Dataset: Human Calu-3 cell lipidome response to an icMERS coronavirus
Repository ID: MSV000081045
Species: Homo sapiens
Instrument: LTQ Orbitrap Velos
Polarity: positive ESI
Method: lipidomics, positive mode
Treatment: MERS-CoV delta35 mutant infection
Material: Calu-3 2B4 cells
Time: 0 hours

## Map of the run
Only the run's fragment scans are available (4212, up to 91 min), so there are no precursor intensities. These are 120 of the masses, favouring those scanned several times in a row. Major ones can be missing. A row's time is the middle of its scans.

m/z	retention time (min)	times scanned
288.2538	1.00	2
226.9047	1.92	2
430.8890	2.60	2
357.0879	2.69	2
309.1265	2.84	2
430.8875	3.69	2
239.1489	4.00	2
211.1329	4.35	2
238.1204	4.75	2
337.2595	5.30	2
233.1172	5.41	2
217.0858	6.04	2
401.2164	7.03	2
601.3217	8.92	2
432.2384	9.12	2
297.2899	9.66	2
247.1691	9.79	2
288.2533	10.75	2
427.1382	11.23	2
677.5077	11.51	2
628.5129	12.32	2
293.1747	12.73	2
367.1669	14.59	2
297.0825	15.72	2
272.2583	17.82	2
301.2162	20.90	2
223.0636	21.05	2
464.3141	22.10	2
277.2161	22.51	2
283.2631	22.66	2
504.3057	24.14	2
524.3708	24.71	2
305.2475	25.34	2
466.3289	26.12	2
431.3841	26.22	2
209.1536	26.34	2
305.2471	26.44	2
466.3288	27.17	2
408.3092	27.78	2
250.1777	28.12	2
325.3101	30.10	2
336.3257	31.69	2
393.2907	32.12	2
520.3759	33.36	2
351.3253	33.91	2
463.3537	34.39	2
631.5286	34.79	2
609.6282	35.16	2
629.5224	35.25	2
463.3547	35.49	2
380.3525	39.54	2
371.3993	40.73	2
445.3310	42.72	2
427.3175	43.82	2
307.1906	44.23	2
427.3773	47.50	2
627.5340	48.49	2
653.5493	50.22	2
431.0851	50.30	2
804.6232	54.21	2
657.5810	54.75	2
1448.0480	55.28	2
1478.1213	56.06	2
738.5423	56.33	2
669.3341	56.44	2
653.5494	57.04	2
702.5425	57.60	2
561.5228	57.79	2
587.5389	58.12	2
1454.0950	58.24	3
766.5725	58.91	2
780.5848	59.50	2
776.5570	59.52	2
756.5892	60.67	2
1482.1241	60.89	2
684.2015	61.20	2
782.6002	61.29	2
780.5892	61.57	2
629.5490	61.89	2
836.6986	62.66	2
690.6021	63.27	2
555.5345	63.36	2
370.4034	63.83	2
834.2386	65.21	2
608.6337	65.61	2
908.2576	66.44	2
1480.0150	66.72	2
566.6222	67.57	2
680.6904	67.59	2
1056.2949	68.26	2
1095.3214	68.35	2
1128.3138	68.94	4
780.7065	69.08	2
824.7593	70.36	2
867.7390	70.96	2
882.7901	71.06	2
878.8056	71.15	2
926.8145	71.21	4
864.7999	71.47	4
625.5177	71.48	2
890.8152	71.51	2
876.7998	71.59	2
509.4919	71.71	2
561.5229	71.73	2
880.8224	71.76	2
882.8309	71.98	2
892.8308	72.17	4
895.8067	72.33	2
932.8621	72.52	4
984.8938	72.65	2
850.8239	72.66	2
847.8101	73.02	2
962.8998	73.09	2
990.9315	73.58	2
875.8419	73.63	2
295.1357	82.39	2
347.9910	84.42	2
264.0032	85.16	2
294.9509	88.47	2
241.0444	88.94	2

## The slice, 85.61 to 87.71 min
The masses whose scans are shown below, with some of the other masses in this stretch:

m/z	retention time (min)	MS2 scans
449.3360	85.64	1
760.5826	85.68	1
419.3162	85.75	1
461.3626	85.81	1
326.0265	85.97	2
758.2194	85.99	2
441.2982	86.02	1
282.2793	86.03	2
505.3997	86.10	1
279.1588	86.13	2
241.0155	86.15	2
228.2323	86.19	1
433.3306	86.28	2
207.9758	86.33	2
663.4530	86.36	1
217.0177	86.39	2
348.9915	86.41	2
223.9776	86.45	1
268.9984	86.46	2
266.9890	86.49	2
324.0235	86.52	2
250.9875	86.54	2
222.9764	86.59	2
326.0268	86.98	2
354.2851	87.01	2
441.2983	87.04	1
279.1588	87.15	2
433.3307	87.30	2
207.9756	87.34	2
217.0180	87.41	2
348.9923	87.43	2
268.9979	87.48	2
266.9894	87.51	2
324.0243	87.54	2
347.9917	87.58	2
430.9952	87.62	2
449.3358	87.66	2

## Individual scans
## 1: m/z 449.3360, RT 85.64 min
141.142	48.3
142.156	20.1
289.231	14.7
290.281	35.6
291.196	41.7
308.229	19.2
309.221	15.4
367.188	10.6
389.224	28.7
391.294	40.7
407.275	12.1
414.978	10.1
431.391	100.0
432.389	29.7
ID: Ion formula probably C26H45N2O4+. This scan alone may not settle the call.

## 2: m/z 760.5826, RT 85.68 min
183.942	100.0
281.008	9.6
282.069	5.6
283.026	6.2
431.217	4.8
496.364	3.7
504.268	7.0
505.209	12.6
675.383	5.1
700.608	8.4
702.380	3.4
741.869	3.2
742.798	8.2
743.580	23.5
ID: Ion formula probably C42H83NO8P+.

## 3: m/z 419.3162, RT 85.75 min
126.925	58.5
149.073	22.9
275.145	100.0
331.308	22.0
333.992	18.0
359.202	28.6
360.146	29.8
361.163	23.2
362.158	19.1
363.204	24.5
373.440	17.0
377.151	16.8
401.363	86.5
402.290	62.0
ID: Ion formula probably C26H43O4+. This scan alone may not settle the call.

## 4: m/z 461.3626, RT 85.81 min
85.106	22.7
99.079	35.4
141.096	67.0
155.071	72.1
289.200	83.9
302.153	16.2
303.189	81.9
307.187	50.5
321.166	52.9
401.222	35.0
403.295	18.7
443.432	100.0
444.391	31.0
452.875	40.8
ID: Ion formula probably C29H49O4+. This scan alone may not settle the call. Some main peaks are unassigned, so the spectrum may be mixed.

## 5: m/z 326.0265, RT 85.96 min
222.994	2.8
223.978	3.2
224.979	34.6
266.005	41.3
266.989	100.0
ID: Neutral losses: C2H4O2 to 266.005. Candidate ion formulas, none certain: C14H7F3NO5+ 0.35.

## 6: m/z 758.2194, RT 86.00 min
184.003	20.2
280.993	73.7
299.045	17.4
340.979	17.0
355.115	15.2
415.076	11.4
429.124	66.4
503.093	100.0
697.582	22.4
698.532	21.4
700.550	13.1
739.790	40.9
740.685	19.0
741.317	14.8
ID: Reads as siloxane background ion. This scan alone may not settle the call. (p = 0.93)

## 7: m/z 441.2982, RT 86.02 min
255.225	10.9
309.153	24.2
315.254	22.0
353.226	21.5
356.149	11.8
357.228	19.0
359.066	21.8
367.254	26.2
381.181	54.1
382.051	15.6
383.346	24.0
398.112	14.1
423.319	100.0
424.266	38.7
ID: Ion formula probably C26H42NaO4+. This scan alone may not settle the call.

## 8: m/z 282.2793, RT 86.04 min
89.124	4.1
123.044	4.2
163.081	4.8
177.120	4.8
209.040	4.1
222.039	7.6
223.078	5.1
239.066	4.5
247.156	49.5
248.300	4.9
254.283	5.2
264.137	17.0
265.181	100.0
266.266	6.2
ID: The ion is C18H36NO+. This scan alone may not settle the call. Some main peaks are unassigned, so the spectrum may be mixed.

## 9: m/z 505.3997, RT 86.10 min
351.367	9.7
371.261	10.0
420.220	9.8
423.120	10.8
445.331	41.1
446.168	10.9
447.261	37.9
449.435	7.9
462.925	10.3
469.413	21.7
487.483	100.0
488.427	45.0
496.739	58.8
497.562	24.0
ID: Ion formula probably C30H53N2O4+. This scan alone may not settle the call.

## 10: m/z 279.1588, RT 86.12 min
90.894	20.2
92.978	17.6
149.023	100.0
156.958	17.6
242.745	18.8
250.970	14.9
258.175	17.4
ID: Likely formula C16H22O4 ([M+H]+, ion C16H23O4+).

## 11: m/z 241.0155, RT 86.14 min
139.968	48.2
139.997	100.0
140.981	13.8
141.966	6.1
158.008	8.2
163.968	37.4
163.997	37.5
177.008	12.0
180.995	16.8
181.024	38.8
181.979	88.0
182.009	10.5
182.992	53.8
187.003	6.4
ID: Probably not a sample metabolite as such: calcium adduct ion, CaC4H13N2O5S+. (p = 0.69)

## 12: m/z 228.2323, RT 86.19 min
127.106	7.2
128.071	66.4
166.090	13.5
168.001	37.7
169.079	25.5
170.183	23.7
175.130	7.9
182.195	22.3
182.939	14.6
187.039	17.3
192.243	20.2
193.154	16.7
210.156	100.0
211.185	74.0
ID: Ion formula probably C14H30NO+. This scan alone may not settle the call. Some main peaks are unassigned, so the spectrum may be mixed.

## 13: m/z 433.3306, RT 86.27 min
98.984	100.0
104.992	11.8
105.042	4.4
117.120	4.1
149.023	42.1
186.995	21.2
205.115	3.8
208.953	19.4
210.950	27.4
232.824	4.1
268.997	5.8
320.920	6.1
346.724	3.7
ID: Ion formula probably C27H45O4+. This scan alone may not settle the call. Some main peaks are unassigned, so the spectrum may be mixed.

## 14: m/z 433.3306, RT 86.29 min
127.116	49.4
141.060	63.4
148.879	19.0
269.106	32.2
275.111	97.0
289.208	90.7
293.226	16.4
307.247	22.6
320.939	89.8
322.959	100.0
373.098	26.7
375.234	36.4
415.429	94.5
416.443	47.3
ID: Ion formula probably C27H45O4+. Some main peaks are unassigned, so the spectrum may be mixed.

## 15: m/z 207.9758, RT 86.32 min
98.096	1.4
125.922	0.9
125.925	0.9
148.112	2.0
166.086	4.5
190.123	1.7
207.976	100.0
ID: No annotation.

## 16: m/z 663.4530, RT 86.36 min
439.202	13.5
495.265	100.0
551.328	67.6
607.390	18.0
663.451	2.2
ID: Tentatively Tris(2,4-di-tert-butylphenyl)phosphate, CC(C)(C)c1ccc(OP(=O)(Oc2ccc(C(C)(C)C)cc2C(C)(C)C)Oc2ccc(C(C)(C)C)cc2C(C)(C)C)c(C(C)(C)C)c1 (C42H63O4P, [M+H]+). (p = 0.54).
Peak assignments: m/z 439.202 C26H32O4P+; m/z 495.265 C30H40O4P+; m/z 551.328 C34H48O4P+; m/z 607.390 C38H56O4P+ (loss of C4H8); m/z 663.451 C42H64O4P+ (precursor)
Candidates for C42H63O4P [M+H]+, with the chance of each: Tris(2,4-di-tert-butylphenyl)phosphate, CC(C)(C)c1ccc(OP(=O)(Oc2ccc(C(C)(C)C)cc2C(C)(C)C)Oc2ccc(C(C)(C)C)cc2C(C)(C)C)c(C(C)(C)C)c1: 54%; tris(3,5-ditert-butylphenyl) phosphate, CC(C)(C)c1cc(OP(=O)(Oc2cc(C(C)(C)C)cc(C(C)(C)C)c2)Oc2cc(C(C)(C)C)cc(C(C)(C)C)c2)cc(C(C)(C)C)c1: 4%; not listed: 42%

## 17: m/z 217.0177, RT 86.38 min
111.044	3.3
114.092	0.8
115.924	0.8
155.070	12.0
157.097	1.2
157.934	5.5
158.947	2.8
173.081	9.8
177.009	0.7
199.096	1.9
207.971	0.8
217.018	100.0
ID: By mass alone: 111.044 C6H7O2+.

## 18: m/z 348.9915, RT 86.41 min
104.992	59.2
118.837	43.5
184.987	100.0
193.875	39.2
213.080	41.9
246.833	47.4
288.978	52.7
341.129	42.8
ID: Reads as inorganic or metal-containing ion. (p = 0.65)

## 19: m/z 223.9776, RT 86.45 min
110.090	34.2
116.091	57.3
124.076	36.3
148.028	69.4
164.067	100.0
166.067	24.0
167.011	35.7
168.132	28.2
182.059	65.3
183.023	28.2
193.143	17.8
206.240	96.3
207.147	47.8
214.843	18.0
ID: No annotation.

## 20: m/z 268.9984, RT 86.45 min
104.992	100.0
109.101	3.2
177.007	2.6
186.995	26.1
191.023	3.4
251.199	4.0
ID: Probably not a sample metabolite as such: salt cluster ion, C6H9O6Na4+. (p = 0.97)

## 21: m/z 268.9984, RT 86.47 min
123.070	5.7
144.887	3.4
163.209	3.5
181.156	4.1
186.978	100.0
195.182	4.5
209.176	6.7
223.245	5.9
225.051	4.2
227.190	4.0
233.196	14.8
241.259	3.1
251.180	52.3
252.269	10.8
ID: Probably not a sample metabolite as such: salt cluster ion, C6H9O6Na4+. This scan alone may not settle the call. (p = 0.95)

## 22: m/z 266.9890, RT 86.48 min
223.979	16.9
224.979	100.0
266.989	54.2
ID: Reads as inorganic or metal-containing ion. (p = 0.80)

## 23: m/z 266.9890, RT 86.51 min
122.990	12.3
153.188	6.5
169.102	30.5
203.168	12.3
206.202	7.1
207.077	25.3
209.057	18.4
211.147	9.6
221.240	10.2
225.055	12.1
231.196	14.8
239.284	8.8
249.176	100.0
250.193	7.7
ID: Reads as inorganic or metal-containing ion. This scan alone may not settle the call. (p = 0.78)

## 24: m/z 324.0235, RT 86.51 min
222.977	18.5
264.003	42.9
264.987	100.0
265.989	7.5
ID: Neutral losses: C2H4O2 to 264.003. Candidate ion formulas, none certain: C8H16KNO8P+ 0.34.

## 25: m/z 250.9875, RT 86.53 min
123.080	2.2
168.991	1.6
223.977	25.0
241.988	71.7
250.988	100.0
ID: Reads as inorganic or metal-containing ion. (p = 0.80)

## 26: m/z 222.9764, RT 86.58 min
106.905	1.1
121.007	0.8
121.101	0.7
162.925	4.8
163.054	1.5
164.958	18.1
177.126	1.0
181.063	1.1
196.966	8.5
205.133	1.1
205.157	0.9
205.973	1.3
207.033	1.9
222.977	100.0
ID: Reads as inorganic or metal-containing ion. (p = 0.80)

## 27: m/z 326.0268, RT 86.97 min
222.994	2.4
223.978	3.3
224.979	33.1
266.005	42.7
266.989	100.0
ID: Neutral losses: C2H4O2 to 266.005. Candidate ion formulas, none certain: C14H7F3NO5+ 0.35.

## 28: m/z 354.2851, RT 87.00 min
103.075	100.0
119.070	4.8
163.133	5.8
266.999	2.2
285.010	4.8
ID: Ion formula probably C17H40NO6+. (p = 0.68).
Peak assignments: m/z 103.075 C5H11O2+; m/z 119.070 C5H11O3+; m/z 163.133 C8H19O3+
Candidates for C17H36O6 [M+NH4]+, with the chance of each: CCCCOCCOCCOCOCCOCCOCCCC: 47%; not listed: 53%

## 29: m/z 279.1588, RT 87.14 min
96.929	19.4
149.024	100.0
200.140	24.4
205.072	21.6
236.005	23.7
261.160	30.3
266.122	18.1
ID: Likely formula C16H22O4 ([M+H]+, ion C16H23O4+). (p = 0.70).
Peak assignments: m/z 149.024 C8H5O3+
Candidates for C16H22O4 [M+H]+, with the chance of each: Octyl hydrogen phthalate, CCCCCCCCOC(=O)c1ccccc1C(=O)O: 18%; Diisobutyl phthalate, CC(C)COC(=O)c1ccccc1C(=O)OCC(C)C: 5%; Dibutyl phthalate, CCCCOC(=O)c1ccccc1C(=O)OCCCC: 5%; not listed: 72%

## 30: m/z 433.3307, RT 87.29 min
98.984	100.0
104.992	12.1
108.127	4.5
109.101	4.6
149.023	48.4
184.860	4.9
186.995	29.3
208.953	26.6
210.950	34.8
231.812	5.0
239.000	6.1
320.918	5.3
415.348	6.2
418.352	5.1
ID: Ion formula probably C27H45O4+. This scan alone may not settle the call. Some main peaks are unassigned, so the spectrum may be mixed.

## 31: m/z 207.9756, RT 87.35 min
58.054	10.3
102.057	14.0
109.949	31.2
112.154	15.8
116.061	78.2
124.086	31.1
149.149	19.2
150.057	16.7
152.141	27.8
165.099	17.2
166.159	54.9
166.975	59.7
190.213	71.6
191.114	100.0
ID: Not annotated.

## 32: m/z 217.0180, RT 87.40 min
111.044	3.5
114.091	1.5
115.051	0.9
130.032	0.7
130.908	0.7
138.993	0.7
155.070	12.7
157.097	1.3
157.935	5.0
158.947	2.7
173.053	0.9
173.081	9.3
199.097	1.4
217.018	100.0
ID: By mass alone: 111.044 C6H7O2+.

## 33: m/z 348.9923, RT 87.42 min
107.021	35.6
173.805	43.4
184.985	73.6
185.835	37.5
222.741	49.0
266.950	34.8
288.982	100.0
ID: Reads as inorganic or metal-containing ion. (p = 0.65)

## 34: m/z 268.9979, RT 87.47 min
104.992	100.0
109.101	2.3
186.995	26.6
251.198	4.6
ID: Probably not a sample metabolite as such: salt cluster ion, C6H9O6Na4+. (p = 0.97)

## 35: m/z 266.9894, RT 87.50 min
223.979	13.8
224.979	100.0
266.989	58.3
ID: Reads as inorganic or metal-containing ion. (p = 0.80)

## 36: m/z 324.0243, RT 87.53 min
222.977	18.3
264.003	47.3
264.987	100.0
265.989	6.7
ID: Neutral losses: C2H4O2 to 264.003. Candidate ion formulas, none certain: C8H16KNO8P+ 0.50.

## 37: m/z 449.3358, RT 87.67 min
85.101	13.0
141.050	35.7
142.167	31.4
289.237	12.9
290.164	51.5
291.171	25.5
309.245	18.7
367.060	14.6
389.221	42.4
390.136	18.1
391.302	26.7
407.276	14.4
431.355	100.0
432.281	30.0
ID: By mass alone: 85.101 C6H13+.

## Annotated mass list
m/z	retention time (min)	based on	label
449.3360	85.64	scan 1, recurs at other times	tentatively C26H45N2O4+ (perhaps background, or a peak's tail)
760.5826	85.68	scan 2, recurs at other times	tentatively C42H83NO8P+ (perhaps background, or a peak's tail)
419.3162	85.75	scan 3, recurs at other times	tentatively C26H43O4+ (perhaps background, or a peak's tail)
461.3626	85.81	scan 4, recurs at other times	tentatively C29H49O4+ (the spectrum may be mixed) (perhaps background, or a peak's tail)
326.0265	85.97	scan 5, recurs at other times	not assigned (perhaps background, or a peak's tail)
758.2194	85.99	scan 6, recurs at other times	probably a siloxane background ion (perhaps background, or a peak's tail)
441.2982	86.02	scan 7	tentatively C26H42NaO4+
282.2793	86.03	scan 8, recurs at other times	probably C18H36NO+ (the spectrum may be mixed) (perhaps background, or a peak's tail)
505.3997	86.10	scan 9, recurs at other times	tentatively C30H53N2O4+ (perhaps background, or a peak's tail)
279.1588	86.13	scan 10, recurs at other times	probably C16H22O4 [M+H]+ (perhaps background, or a peak's tail)
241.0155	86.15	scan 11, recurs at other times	probably a calcium adduct ion (perhaps background, or a peak's tail)
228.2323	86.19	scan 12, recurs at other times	tentatively C14H30NO+ (the spectrum may be mixed) (perhaps background, or a peak's tail)
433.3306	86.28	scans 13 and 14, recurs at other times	tentatively C27H45O4+ (the spectrum may be mixed) (perhaps background, or a peak's tail)
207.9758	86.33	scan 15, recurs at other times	not assigned (perhaps background, or a peak's tail)
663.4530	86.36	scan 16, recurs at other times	tentatively Tris(2,4-di-tert-butylphenyl)phosphate, C42H63O4P [M+H]+, usually a lab contaminant (perhaps background, or a peak's tail)
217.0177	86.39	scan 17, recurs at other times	not assigned (perhaps background, or a peak's tail)
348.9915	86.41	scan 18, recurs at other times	probably an inorganic or metal-containing ion (perhaps background, or a peak's tail)
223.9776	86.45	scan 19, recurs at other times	not assigned (perhaps background, or a peak's tail)
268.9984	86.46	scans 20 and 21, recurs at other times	probably a salt cluster ion (perhaps background, or a peak's tail)
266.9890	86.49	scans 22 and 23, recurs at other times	probably an inorganic or metal-containing ion (perhaps background, or a peak's tail)
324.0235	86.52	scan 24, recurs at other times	not assigned (perhaps background, or a peak's tail)
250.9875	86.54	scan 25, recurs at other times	probably an inorganic or metal-containing ion (perhaps background, or a peak's tail)
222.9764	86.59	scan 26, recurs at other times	probably an inorganic or metal-containing ion (perhaps background, or a peak's tail)
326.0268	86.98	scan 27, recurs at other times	not assigned (perhaps background, or a peak's tail)
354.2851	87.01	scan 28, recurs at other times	tentatively C17H40NO6+ (perhaps background, or a peak's tail)
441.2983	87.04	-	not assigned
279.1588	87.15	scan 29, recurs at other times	probably C16H22O4 [M+H]+ (perhaps background, or a peak's tail)
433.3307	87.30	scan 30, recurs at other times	tentatively C27H45O4+ (the spectrum may be mixed) (perhaps background, or a peak's tail)
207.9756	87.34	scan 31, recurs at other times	not assigned (perhaps background, or a peak's tail)
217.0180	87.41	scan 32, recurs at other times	not assigned (perhaps background, or a peak's tail)
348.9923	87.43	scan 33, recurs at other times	probably an inorganic or metal-containing ion (perhaps background, or a peak's tail)
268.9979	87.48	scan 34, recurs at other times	probably a salt cluster ion (perhaps background, or a peak's tail)
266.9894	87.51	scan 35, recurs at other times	probably an inorganic or metal-containing ion (perhaps background, or a peak's tail)
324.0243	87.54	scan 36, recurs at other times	not assigned (perhaps background, or a peak's tail)
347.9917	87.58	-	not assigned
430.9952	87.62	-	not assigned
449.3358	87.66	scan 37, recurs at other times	not assigned (perhaps background, or a peak's tail)